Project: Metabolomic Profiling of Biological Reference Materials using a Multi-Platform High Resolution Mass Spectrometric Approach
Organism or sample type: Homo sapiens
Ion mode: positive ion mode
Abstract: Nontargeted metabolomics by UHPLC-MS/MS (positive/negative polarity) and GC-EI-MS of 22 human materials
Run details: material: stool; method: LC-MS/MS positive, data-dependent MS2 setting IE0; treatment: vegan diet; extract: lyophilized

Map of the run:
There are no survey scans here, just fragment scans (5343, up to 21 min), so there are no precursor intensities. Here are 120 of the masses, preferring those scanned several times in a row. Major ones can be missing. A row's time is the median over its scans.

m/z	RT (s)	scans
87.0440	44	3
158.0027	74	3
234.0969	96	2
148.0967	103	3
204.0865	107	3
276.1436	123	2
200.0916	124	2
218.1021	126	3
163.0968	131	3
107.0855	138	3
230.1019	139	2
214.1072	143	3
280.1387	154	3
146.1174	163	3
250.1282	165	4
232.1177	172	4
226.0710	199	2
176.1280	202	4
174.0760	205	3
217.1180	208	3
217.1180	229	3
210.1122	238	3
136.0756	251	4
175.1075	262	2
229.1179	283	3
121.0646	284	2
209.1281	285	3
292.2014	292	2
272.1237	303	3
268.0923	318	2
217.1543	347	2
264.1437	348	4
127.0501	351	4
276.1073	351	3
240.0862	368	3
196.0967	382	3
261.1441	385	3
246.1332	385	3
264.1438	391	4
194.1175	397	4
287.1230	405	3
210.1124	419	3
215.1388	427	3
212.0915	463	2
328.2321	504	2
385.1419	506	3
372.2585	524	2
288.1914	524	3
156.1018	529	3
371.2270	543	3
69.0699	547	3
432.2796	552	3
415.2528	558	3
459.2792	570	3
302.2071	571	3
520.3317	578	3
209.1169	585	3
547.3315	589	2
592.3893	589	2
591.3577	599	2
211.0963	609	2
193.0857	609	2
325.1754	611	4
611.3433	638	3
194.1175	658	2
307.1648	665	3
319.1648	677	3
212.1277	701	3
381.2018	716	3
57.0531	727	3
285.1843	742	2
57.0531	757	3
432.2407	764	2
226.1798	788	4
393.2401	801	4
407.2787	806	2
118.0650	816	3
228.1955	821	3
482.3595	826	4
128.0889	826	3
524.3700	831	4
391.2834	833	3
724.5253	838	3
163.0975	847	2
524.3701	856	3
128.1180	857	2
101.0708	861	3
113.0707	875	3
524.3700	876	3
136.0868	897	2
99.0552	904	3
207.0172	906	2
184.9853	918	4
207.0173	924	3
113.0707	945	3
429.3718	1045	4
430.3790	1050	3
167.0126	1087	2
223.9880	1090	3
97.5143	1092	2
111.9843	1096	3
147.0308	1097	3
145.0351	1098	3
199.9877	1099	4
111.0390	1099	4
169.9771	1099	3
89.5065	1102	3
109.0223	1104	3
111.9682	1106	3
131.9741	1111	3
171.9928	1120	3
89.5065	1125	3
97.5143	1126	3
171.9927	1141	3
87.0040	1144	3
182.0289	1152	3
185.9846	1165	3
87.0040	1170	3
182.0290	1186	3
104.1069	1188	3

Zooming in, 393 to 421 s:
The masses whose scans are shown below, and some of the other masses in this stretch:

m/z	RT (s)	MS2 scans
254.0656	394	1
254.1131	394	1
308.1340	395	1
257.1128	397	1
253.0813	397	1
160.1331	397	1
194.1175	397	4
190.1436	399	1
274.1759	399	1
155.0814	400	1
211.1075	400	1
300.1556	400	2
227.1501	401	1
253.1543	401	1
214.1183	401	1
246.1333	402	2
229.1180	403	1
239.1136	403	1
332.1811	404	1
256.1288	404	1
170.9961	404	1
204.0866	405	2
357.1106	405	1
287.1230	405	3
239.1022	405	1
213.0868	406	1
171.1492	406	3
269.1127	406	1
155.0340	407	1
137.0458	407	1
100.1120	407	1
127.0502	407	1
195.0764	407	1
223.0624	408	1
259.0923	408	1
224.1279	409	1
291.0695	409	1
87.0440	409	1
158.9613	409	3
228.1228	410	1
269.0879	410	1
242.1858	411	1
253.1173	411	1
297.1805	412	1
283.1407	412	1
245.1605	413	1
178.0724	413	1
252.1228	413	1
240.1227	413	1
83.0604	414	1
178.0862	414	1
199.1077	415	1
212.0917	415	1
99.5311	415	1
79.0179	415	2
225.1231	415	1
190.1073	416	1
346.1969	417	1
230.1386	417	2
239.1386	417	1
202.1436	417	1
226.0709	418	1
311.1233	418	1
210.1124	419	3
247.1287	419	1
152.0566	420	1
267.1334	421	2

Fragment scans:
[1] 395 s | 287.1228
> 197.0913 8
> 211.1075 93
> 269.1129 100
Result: Formula C12H18N2O6 ([M+H]+), rings plus double bonds: 5. No structure assigned.
Peaks:
- m/z 269.1129 C12H17N2O5+ loss of H2O
- m/z 211.1075 C10H15N2O3+ loss of C2H4O3
- m/z 197.0913 C9H13N2O3+ loss of C3H6O3

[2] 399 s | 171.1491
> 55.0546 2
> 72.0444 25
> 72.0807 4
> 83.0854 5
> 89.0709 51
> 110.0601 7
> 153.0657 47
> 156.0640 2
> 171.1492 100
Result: Ion C9H19N2O+, likely [M+H]+ of C9H18N2O; structure open. (p = 0.95).
Peaks:
- m/z 171.1492 precursor
- m/z 89.0709 C3H9N2O+ loss of C6H10
- m/z 83.0854 C6H11+ loss of C3H8N2O
- m/z 72.0807 C4H10N+ loss of C5H9NO
- m/z 72.0444 C3H6NO+ loss of C6H13N
- m/z 55.0546 C4H7+
Candidates for C9H18N2O [M+H]+, with the chance of each:
- 3-Cyclohexyl-1,1-dimethylurea, CN(C)C(=O)NC1CCCCC1 (0.35)
- none of these (0.65)

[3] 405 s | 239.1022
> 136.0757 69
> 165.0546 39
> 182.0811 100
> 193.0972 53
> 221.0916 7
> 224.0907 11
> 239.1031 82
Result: C11H14N2O4, seen as [M+H]+. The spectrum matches Gly-Tyr, NCC(O)=NC(Cc1ccc(O)cc1)C(=O)O (MSI level 2). Regioisomers cannot be ruled out by MS2.
Peaks:
- m/z 239.1031 precursor
- m/z 193.0972 C10H13N2O2+ loss of CH2O2
- m/z 182.0811 C9H12NO3+ loss of C2H3NO
- m/z 165.0546 C9H9O3+ loss of C2H6N2O
- m/z 136.0757 C8H10NO+ tyrosine immonium

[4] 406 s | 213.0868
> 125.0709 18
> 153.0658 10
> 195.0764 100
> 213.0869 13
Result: Tentatively O=C(O)CC1NC(=O)C2CCCN2C1=O or a related isomer (C9H12N2O4, [M+H]+). (p = 0.57). Likely class: Carboxylic acids and derivatives.
Peaks:
- m/z 213.0869 precursor
- m/z 195.0764 C9H11N2O3+ loss of H2O
- m/z 153.0658 C7H9N2O2+ loss of C2H4O2
- m/z 125.0709 C6H9N2O+ loss of C3H4O3

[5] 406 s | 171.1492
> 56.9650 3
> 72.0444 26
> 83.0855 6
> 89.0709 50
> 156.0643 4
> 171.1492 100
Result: Ion C9H19N2O+, likely [M+H]+ of C9H18N2O; structure open. (p = 0.89).
Peaks:
- m/z 171.1492 precursor
- m/z 89.0709 C3H9N2O+ loss of C6H10
- m/z 83.0855 C6H11+ loss of C3H8N2O
- m/z 72.0444 C3H6NO+ loss of C6H13N
Candidates for C9H18N2O [M+H]+, with the chance of each:
- 3-Cyclohexyl-1,1-dimethylurea, CN(C)C(=O)NC1CCCCC1 (0.28)
- none of these (0.72)

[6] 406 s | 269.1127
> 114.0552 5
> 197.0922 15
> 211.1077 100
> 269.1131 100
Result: Comes out with scan 1, and together they fit one molecule, C12H18N2O6, as [M+H]+ there and [M+H-H2O]+ here. The ion is then C12H17N2O5+.
Peaks:
- m/z 269.1131 precursor
- m/z 211.1077 C10H15N2O3+ loss of C2H2O2
- m/z 197.0922 C9H13N2O3+ loss of C3H4O2
- m/z 114.0552 C5H8NO2+

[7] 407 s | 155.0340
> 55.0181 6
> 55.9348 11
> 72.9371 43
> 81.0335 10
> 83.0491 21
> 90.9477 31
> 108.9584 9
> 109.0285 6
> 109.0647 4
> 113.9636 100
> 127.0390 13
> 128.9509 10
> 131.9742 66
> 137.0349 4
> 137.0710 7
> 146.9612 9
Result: Tentative composition C7H7O4+. May be an in-source fragment. Much of the strong signal is not assigned to this ion.

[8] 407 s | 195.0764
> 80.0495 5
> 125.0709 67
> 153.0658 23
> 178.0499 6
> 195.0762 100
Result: Comes out with scan 4, and together they fit one molecule, C9H12N2O4, as [M+H]+ there and [M+H-H2O]+ here. That would make the ion C9H11N2O3+.
Peaks:
- m/z 195.0762 precursor
- m/z 178.0499 C9H8NO3+ loss of NH3
- m/z 153.0658 C7H9N2O2+ loss of C2H2O
- m/z 125.0709 C6H9N2O+ loss of C3H2O2
- m/z 80.0495 C5H6N+

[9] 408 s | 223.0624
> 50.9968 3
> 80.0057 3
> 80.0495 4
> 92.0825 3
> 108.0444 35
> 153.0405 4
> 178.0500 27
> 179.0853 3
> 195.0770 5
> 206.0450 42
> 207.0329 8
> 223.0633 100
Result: Fragments with one fitting formula: 108.0444 C6H6NO+, 80.0495 C5H6N+. No formula scored well. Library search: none.

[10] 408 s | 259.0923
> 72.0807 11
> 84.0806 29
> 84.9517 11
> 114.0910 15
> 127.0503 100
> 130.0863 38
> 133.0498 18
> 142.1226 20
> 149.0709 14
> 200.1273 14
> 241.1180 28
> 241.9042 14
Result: Ion C10H15N2O6+, likely [M+H]+ of C10H14N2O6; structure open. (p = 0.72).
Peaks:
- m/z 149.0709 C8H9N2O+
- m/z 133.0498 C5H9O4+
- m/z 130.0863 C6H12NO2+
- m/z 127.0503 C5H7N2O2+
- m/z 114.0910 C6H12NO+
- m/z 84.0806 C5H10N+
- m/z 72.0807 C4H10N+
Candidates for C10H14N2O6 [M+H]+, with the chance of each:
- 3-Methyluridine, Cn1c(=O)ccn(C2OC(CO)C(O)C2O)c1=O (0.07)
- 5-Methyluridine, Cc1cn(C2OC(CO)C(O)C2O)c(=O)[nH]c1=O (0.05)
- none of these (0.88)

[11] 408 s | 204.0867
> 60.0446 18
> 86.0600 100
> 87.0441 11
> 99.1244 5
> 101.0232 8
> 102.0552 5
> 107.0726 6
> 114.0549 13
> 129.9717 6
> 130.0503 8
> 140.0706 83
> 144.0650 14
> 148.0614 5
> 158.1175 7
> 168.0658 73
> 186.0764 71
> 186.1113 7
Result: Ion C8H14NO5+, likely [M+H]+ of C8H13NO5; structure open. (p = 0.95).
Peaks:
- m/z 186.0764 C8H12NO4+ loss of H2O
- m/z 168.0658 C8H10NO3+ loss of 2 H2O
- m/z 144.0650 C6H10NO3+ loss of C2H4O2
- m/z 140.0706 C7H10NO2+ loss of CH2O2 + H2O
- m/z 130.0503 C5H8NO3+ loss of C3H6O2
- m/z 114.0549 C5H8NO2+ loss of C3H6O3
- m/z 102.0552 C4H8NO2+
- m/z 101.0232 C4H5O3+
- m/z 87.0441 C4H7O2+
- m/z 86.0600 C4H8NO+
- m/z 60.0446 C2H6NO+
Candidates for C8H13NO5 [M+H]+, with the chance of each:
- 4-(3-carboxypropylamino)-4-oxobutanoic acid, O=C(O)CCCNC(=O)CCC(=O)O (in silico) (0.11)
- none of these (0.89)

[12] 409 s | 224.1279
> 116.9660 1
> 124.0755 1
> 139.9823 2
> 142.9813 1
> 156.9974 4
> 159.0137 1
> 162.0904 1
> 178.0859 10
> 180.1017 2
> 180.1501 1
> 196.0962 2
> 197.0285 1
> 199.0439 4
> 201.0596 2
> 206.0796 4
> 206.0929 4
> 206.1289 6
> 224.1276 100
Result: Tentative composition C12H18NO3+.

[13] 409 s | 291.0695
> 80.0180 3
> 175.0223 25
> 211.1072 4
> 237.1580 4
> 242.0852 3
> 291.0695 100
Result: Ion C10H12N4NaO5+, likely [M+Na]+ of C10H12N4O5; structure open. Another ion of the same compound would help confirm this. (p = 0.93).
Peaks:
- m/z 291.0695 precursor
- m/z 175.0223 C5H4N4NaO2+

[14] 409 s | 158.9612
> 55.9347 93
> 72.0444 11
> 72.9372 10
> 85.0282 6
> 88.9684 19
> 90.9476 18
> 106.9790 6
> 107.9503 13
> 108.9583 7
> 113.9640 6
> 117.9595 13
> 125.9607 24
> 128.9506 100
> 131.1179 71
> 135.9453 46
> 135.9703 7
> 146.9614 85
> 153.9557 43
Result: Reads as inorganic or metal-containing ion. (p = 0.80)

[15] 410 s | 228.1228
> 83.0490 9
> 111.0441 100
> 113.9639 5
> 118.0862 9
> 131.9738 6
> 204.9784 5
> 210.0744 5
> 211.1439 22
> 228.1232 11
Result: Composition C11H18NO4+; not identified further. (p = 1.00).
Peaks:
- m/z 228.1232 precursor
- m/z 118.0862 C5H12NO2+
- m/z 111.0441 C6H7O2+
- m/z 83.0490 C5H7O+

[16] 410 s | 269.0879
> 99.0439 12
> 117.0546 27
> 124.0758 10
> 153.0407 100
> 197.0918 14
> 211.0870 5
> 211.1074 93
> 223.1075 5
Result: Appears at about the same time as scan 13, and the two masses fit one molecule, C10H12N4O5, as [M+Na]+ there and [M+H]+ here. That would make the ion C10H13N4O5+.
Peaks:
- m/z 197.0918 C9H13N2O3+ loss of CN2O2
- m/z 153.0407 C5H5N4O2+
- m/z 124.0758 C7H10NO+
- m/z 117.0546 C5H9O3+
- m/z 99.0439 C5H7O2+

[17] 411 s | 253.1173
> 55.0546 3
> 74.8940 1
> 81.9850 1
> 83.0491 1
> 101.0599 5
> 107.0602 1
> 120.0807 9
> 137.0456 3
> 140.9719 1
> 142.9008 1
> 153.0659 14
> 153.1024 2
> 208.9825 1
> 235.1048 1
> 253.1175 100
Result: Ion C12H17N2O4+, likely [M+H]+ of C12H16N2O4; structure open. A better scan would help confirm this. (p = 0.72).
Peaks:
- m/z 253.1175 precursor
- m/z 153.1024 C8H13N2O+
- m/z 153.0659 C7H9N2O2+
- m/z 120.0807 C8H10N+
- m/z 107.0602 C6H7N2+
- m/z 101.0599 C5H9O2+
- m/z 83.0491 C5H7O+
- m/z 55.0546 C4H7+
Candidates for C12H16N2O4 [M+H]+, with the chance of each:
- CC(N)C(=O)NC(Cc1ccc(O)cc1)C(=O)O (0.36)
- none of these (0.64)

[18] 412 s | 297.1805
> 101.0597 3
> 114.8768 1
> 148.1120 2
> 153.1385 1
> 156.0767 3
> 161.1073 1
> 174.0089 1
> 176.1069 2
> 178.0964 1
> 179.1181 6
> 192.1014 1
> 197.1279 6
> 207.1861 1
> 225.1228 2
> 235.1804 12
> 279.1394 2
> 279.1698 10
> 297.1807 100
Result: Tentative composition C15H25N2O4+. (p = 0.81).
Peaks:
- m/z 297.1807 precursor
- m/z 279.1698 C15H23N2O3+ loss of H2O
- m/z 235.1804 C14H23N2O+ loss of CH2O3
- m/z 225.1228 C11H17N2O3+ loss of C4H8O
- m/z 207.1861 C13H23N2+ loss of C2H2O4
- m/z 197.1279 C10H17N2O2+
- m/z 192.1014 C11H14NO2+
- m/z 179.1181 C10H15N2O+
- m/z 176.1069 C11H14NO+
- m/z 161.1073 C10H13N2+
- m/z 153.1385 C9H17N2+
- m/z 148.1120 C10H14N+
- m/z 101.0597 C5H9O2+

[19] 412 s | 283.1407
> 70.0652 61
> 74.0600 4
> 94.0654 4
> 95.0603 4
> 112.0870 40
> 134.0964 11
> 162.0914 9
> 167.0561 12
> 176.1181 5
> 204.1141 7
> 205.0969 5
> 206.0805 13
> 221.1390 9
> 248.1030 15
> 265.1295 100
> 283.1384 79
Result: Ion C12H19N4O4+, likely [M+H]+ of C12H18N4O4; structure open. (p = 0.92).
Peaks:
- m/z 283.1384 precursor
- m/z 265.1295 C12H17N4O3+ loss of H2O
- m/z 248.1030 C12H14N3O3+ loss of H2O + NH3
- m/z 221.1390 C11H17N4O+ loss of CH2O3
- m/z 206.0805 C11H12NO3+ loss of CH7N3O
- m/z 205.0969 C11H13N2O2+ loss of CH6N2O2
- m/z 176.1181 C10H14N3+
- m/z 167.0561 C6H7N4O2+
- m/z 162.0914 C10H12NO+
- m/z 134.0964 C9H12N+
- m/z 112.0870 C5H10N3+
- m/z 95.0603 C5H7N2+
- m/z 94.0654 C6H8N+
- m/z 74.0600 C3H8NO+
- m/z 70.0652 C4H8N+
Candidates for C12H18N4O4 [M+H]+, with the chance of each:
- N=C(N)NCCCC(C(=O)O)n1c(C=O)ccc1CO (in silico) (0.13)
- NC(N)=NCCCC(N=Cc1ccc(CO)o1)C(=O)O (0.09)
- none of these (0.78)

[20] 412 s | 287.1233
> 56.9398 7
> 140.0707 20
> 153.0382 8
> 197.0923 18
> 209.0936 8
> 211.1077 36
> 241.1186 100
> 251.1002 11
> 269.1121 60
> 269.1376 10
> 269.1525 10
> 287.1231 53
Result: Composition C12H19N2O6+; not identified further. (p = 0.92).
Peaks:
- m/z 287.1231 precursor
- m/z 269.1121 C12H17N2O5+ loss of H2O
- m/z 241.1186 C11H17N2O4+ loss of CH2O2
- m/z 211.1077 C10H15N2O3+ loss of C2H4O3
- m/z 197.0923 C9H13N2O3+ loss of C3H6O3
- m/z 140.0707 C7H10NO2+

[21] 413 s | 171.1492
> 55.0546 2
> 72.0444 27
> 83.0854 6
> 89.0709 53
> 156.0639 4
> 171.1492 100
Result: Ion C9H19N2O+, likely [M+H]+ of C9H18N2O; structure open. (p = 0.90).
Peaks:
- m/z 171.1492 precursor
- m/z 89.0709 C3H9N2O+ loss of C6H10
- m/z 83.0854 C6H11+ loss of C3H8N2O
- m/z 72.0444 C3H6NO+ loss of C6H13N
- m/z 55.0546 C4H7+
Candidates for C9H18N2O [M+H]+, with the chance of each:
- 3-Cyclohexyl-1,1-dimethylurea, CN(C)C(=O)NC1CCCCC1 (0.28)
- none of these (0.72)

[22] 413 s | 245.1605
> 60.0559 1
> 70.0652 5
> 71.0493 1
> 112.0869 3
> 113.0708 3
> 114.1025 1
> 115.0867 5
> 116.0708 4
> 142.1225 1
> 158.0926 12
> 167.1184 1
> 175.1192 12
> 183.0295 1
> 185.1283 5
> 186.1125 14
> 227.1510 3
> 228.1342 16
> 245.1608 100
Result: C10H20N4O3, seen as [M+H]+. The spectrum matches C4:0 N-Acyl Arginine, CCCC(=O)NC(CCCN=C(N)N)C(=O)O (MSI level 2). Regioisomers cannot be ruled out by MS2.
Peaks:
- m/z 245.1608 precursor
- m/z 228.1342 C10H18N3O3+ loss of NH3
- m/z 227.1510 C10H19N4O2+ loss of H2O
- m/z 186.1125 C9H16NO3+ loss of CH5N3
- m/z 185.1283 C9H17N2O2+ loss of CH4N2O
- m/z 175.1192 C6H15N4O2+ loss of C4H6O
- m/z 167.1184 C9H15N2O+ loss of CH6N2O2
- m/z 158.0926 C6H12N3O2+ loss of C4H9NO
- m/z 142.1225 C8H16NO+
- m/z 116.0708 C5H10NO2+
- m/z 115.0867 C5H11N2O+
- m/z 114.1025 C5H12N3+
- m/z 113.0708 C5H9N2O+
- m/z 112.0869 C5H10N3+
- m/z 71.0493 C4H7O+
- m/z 70.0652 C4H8N+

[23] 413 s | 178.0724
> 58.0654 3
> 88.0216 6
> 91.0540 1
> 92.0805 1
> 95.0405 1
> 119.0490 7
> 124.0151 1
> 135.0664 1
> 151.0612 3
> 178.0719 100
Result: Tentative composition C7H8N5O+. Another ion of the same compound would help confirm this.

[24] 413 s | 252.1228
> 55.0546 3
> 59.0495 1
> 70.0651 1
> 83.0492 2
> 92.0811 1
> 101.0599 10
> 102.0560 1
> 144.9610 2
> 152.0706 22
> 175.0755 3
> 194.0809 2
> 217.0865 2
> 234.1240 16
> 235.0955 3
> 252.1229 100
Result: Composition C13H18NO4+; not identified further. (p = 1.00).
Peaks:
- m/z 252.1229 precursor
- m/z 235.0955 C13H15O4+ loss of NH3
- m/z 217.0865 C13H13O3+ loss of H2O + NH3
- m/z 194.0809 C10H12NO3+ loss of C3H6O
- m/z 175.0755 C11H11O2+ loss of C2H7NO2
- m/z 152.0706 C8H10NO2+
- m/z 101.0599 C5H9O2+
- m/z 83.0492 C5H7O+
- m/z 70.0651 C4H8N+
- m/z 59.0495 C3H7O+
- m/z 55.0546 C4H7+

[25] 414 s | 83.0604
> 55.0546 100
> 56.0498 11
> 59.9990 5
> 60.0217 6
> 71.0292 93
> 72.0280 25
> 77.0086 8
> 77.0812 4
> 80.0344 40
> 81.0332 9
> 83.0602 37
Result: Ion C4H7N2+, likely [M+H]+ of C4H6N2; structure open.

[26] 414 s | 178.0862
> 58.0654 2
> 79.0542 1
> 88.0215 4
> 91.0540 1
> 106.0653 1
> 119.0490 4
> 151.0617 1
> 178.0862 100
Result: Composition C10H12NO2+; not identified further. (p = 0.98).
Peaks:
- m/z 178.0862 precursor
- m/z 119.0490 C8H7O+ loss of C2H5NO
- m/z 106.0653 C7H8N+ loss of C3H4O2
- m/z 91.0540 C7H7+ loss of C3H5NO2
- m/z 79.0542 C6H7+ loss of C4H5NO2
- m/z 58.0654 C3H8N+
Candidates, with the chance of each:
- N-Acetyldopamine, CC(=O)NCCc1ccc(O)c(O)c1 as [M+H-H2O]+ (0.25)
- 3-(4-hydroxyphenyl)-N-methylprop-2-enamide, CNC(=O)C=Cc1ccc(O)cc1 as [M+H]+ (0.03)
- none of these (0.72)

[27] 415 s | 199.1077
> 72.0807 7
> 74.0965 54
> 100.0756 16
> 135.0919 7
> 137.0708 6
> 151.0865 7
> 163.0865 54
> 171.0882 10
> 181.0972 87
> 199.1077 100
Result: [M+H]+ of C9H14N2O3; best candidate, uncertain: 2-Methyl-3-(2',3',4'-trihydroxybutyl)pyrazine, Cc1nccnc1CC(O)C(O)CO. (p = 0.54).
Peaks:
- m/z 199.1077 precursor
- m/z 181.0972 C9H13N2O2+ loss of H2O
- m/z 163.0865 C9H11N2O+ loss of 2 H2O
- m/z 151.0865 C8H11N2O+ loss of CH4O2
- m/z 137.0708 C7H9N2O+ loss of C2H6O2
- m/z 135.0919 C8H11N2+ loss of CH2O2 + H2O
- m/z 100.0756 C5H10NO+ loss of C4H5NO2
- m/z 74.0965 C4H12N+
- m/z 72.0807 C4H10N+
Candidates for C9H14N2O3 [M+H]+, with the chance of each:
- 2-Methyl-3-(2',3',4'-trihydroxybutyl)pyrazine, Cc1nccnc1CC(O)C(O)CO (0.54)
- 4-(6-methylpyrazin-2-yl)butane-1,2,3-triol, Cc1cncc(CC(O)C(O)CO)n1 (0.09)
- none of these (0.37)

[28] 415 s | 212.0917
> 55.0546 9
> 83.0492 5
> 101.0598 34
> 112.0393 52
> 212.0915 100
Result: Composition C10H14NO4+; not identified further. A better scan would help confirm this. (p = 0.90).
Peaks:
- m/z 212.0915 precursor
- m/z 112.0393 C5H6NO2+
- m/z 101.0598 C5H9O2+
- m/z 83.0492 C5H7O+
- m/z 55.0546 C4H7+

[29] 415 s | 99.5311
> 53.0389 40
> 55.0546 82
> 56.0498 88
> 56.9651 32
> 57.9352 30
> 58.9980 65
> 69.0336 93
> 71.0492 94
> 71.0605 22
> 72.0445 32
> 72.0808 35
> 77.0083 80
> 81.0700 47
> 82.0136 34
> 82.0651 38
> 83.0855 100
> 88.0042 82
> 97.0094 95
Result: No formula scored well. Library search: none.

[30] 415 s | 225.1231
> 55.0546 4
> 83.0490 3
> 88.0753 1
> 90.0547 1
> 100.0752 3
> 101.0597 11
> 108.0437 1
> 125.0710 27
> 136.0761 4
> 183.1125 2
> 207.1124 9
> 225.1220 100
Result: Composition C11H17N2O3+; not identified further. (p = 0.99).
Peaks:
- m/z 225.1220 precursor
- m/z 207.1124 C11H15N2O2+ loss of H2O
- m/z 183.1125 C9H15N2O2+ loss of C2H2O
- m/z 136.0761 C8H10NO+ loss of C3H7NO2
- m/z 125.0710 C6H9N2O+
- m/z 108.0437 C6H6NO+
- m/z 101.0597 C5H9O2+
- m/z 100.0752 C5H10NO+
- m/z 90.0547 C3H8NO2+
- m/z 88.0753 C4H10NO+
- m/z 83.0490 C5H7O+
- m/z 55.0546 C4H7+

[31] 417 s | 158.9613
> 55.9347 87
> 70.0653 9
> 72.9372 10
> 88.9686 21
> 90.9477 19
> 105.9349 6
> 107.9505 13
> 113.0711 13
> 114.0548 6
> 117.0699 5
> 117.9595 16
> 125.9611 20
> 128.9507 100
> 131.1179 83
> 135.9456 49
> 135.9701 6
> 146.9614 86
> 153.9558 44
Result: Reads as salt cluster ion. (p = 0.80)

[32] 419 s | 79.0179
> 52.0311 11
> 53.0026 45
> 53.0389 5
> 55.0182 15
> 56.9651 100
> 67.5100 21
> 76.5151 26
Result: Composition C5H3O+; not identified further. May be an in-source fragment.

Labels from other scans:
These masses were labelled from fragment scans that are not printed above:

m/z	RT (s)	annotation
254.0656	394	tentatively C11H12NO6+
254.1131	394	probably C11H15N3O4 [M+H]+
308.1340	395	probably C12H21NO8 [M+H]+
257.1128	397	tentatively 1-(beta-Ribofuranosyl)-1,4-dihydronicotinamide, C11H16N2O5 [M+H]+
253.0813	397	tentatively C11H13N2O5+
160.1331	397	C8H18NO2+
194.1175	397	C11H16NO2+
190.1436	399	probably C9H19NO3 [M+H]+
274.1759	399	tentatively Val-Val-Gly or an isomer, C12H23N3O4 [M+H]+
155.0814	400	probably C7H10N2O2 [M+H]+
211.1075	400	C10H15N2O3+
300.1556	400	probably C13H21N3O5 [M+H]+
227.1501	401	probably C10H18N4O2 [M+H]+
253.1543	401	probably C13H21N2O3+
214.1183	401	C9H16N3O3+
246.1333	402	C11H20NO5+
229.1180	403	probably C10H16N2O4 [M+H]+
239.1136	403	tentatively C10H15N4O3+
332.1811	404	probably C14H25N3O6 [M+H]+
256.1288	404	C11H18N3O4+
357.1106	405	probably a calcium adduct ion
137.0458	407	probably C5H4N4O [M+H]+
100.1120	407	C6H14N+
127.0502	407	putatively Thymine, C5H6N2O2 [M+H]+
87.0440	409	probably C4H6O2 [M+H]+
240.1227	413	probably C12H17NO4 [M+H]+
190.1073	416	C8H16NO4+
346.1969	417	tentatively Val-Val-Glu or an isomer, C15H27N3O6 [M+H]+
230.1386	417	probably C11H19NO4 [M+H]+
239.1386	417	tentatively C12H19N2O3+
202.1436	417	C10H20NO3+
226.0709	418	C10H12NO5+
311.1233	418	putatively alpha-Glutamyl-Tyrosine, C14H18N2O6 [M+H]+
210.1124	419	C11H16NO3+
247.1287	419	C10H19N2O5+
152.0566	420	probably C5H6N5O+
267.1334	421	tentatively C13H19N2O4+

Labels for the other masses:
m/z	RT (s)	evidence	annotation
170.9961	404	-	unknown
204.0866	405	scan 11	probably C8H13NO5 [M+H]+
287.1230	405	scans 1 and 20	probably C12H18N2O6 [M+H]+
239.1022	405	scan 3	putatively Gly-Tyr, C11H14N2O4 [M+H]+
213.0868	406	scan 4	tentatively O=C(O)CC1NC(=O)C2CCCN2C1=O or an isomer, C9H12N2O4 [M+H]+
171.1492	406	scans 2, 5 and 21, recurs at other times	probably C9H18N2O [M+H]+ (perhaps background, or a peak's tail)
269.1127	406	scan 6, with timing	probably [M+H-H2O]+ of the molecule that gives 287.1230 (C12H18N2O6)
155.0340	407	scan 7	tentatively C7H7O4+ (the spectrum may be mixed)
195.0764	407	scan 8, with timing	probably [M+H-H2O]+ of the molecule that gives 213.0868 (tentatively O=C(O)CC1NC(=O)C2CCCN2C1=O or an isomer)
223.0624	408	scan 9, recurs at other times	unknown (perhaps background, or a peak's tail)
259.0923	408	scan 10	probably C10H14N2O6 [M+H]+
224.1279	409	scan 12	tentatively C12H18NO3+
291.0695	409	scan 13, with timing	probably [M+Na]+ of the molecule that gives 269.0879 (C10H12N4O5)
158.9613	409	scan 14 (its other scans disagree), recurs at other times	probably an inorganic or metal-containing ion (perhaps background, or a peak's tail)
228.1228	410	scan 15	C11H18NO4+
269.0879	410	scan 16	probably C10H12N4O5 [M+H]+
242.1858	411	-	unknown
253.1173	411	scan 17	probably C12H16N2O4 [M+H]+
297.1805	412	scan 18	tentatively C15H25N2O4+
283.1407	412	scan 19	probably C12H18N4O4 [M+H]+
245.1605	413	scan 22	putatively C4:0 N-Acyl Arginine, C10H20N4O3 [M+H]+
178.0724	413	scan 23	tentatively C7H8N5O+
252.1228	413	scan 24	C13H18NO4+
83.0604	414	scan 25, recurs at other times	probably C4H6N2 [M+H]+ (perhaps background, or a peak's tail)
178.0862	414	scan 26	C10H12NO2+
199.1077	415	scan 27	tentatively 2-Methyl-3-(2',3',4'-trihydroxybutyl)pyrazine, C9H14N2O3 [M+H]+
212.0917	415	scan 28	probably C10H14NO4+
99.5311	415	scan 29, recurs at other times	unknown (perhaps background, or a peak's tail)
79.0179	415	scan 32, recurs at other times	probably C5H3O+ (perhaps background, or a peak's tail)
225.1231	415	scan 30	C11H17N2O3+

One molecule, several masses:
- At 405 s, 2 masses probably come from one molecule, C12H18N2O6: 287.1230 [M+H]+ and 269.1127 [M+H-H2O]+.
- At 406 s, 2 masses probably come from one molecule, tentatively O=C(O)CC1NC(=O)C2CCCN2C1=O or an isomer (C9H12N2O4): 213.0868 [M+H]+ and 195.0764 [M+H-H2O]+.
- At 410 s, 2 masses probably come from one molecule, C10H12N4O5: 269.0879 [M+H]+ and 291.0695 [M+Na]+.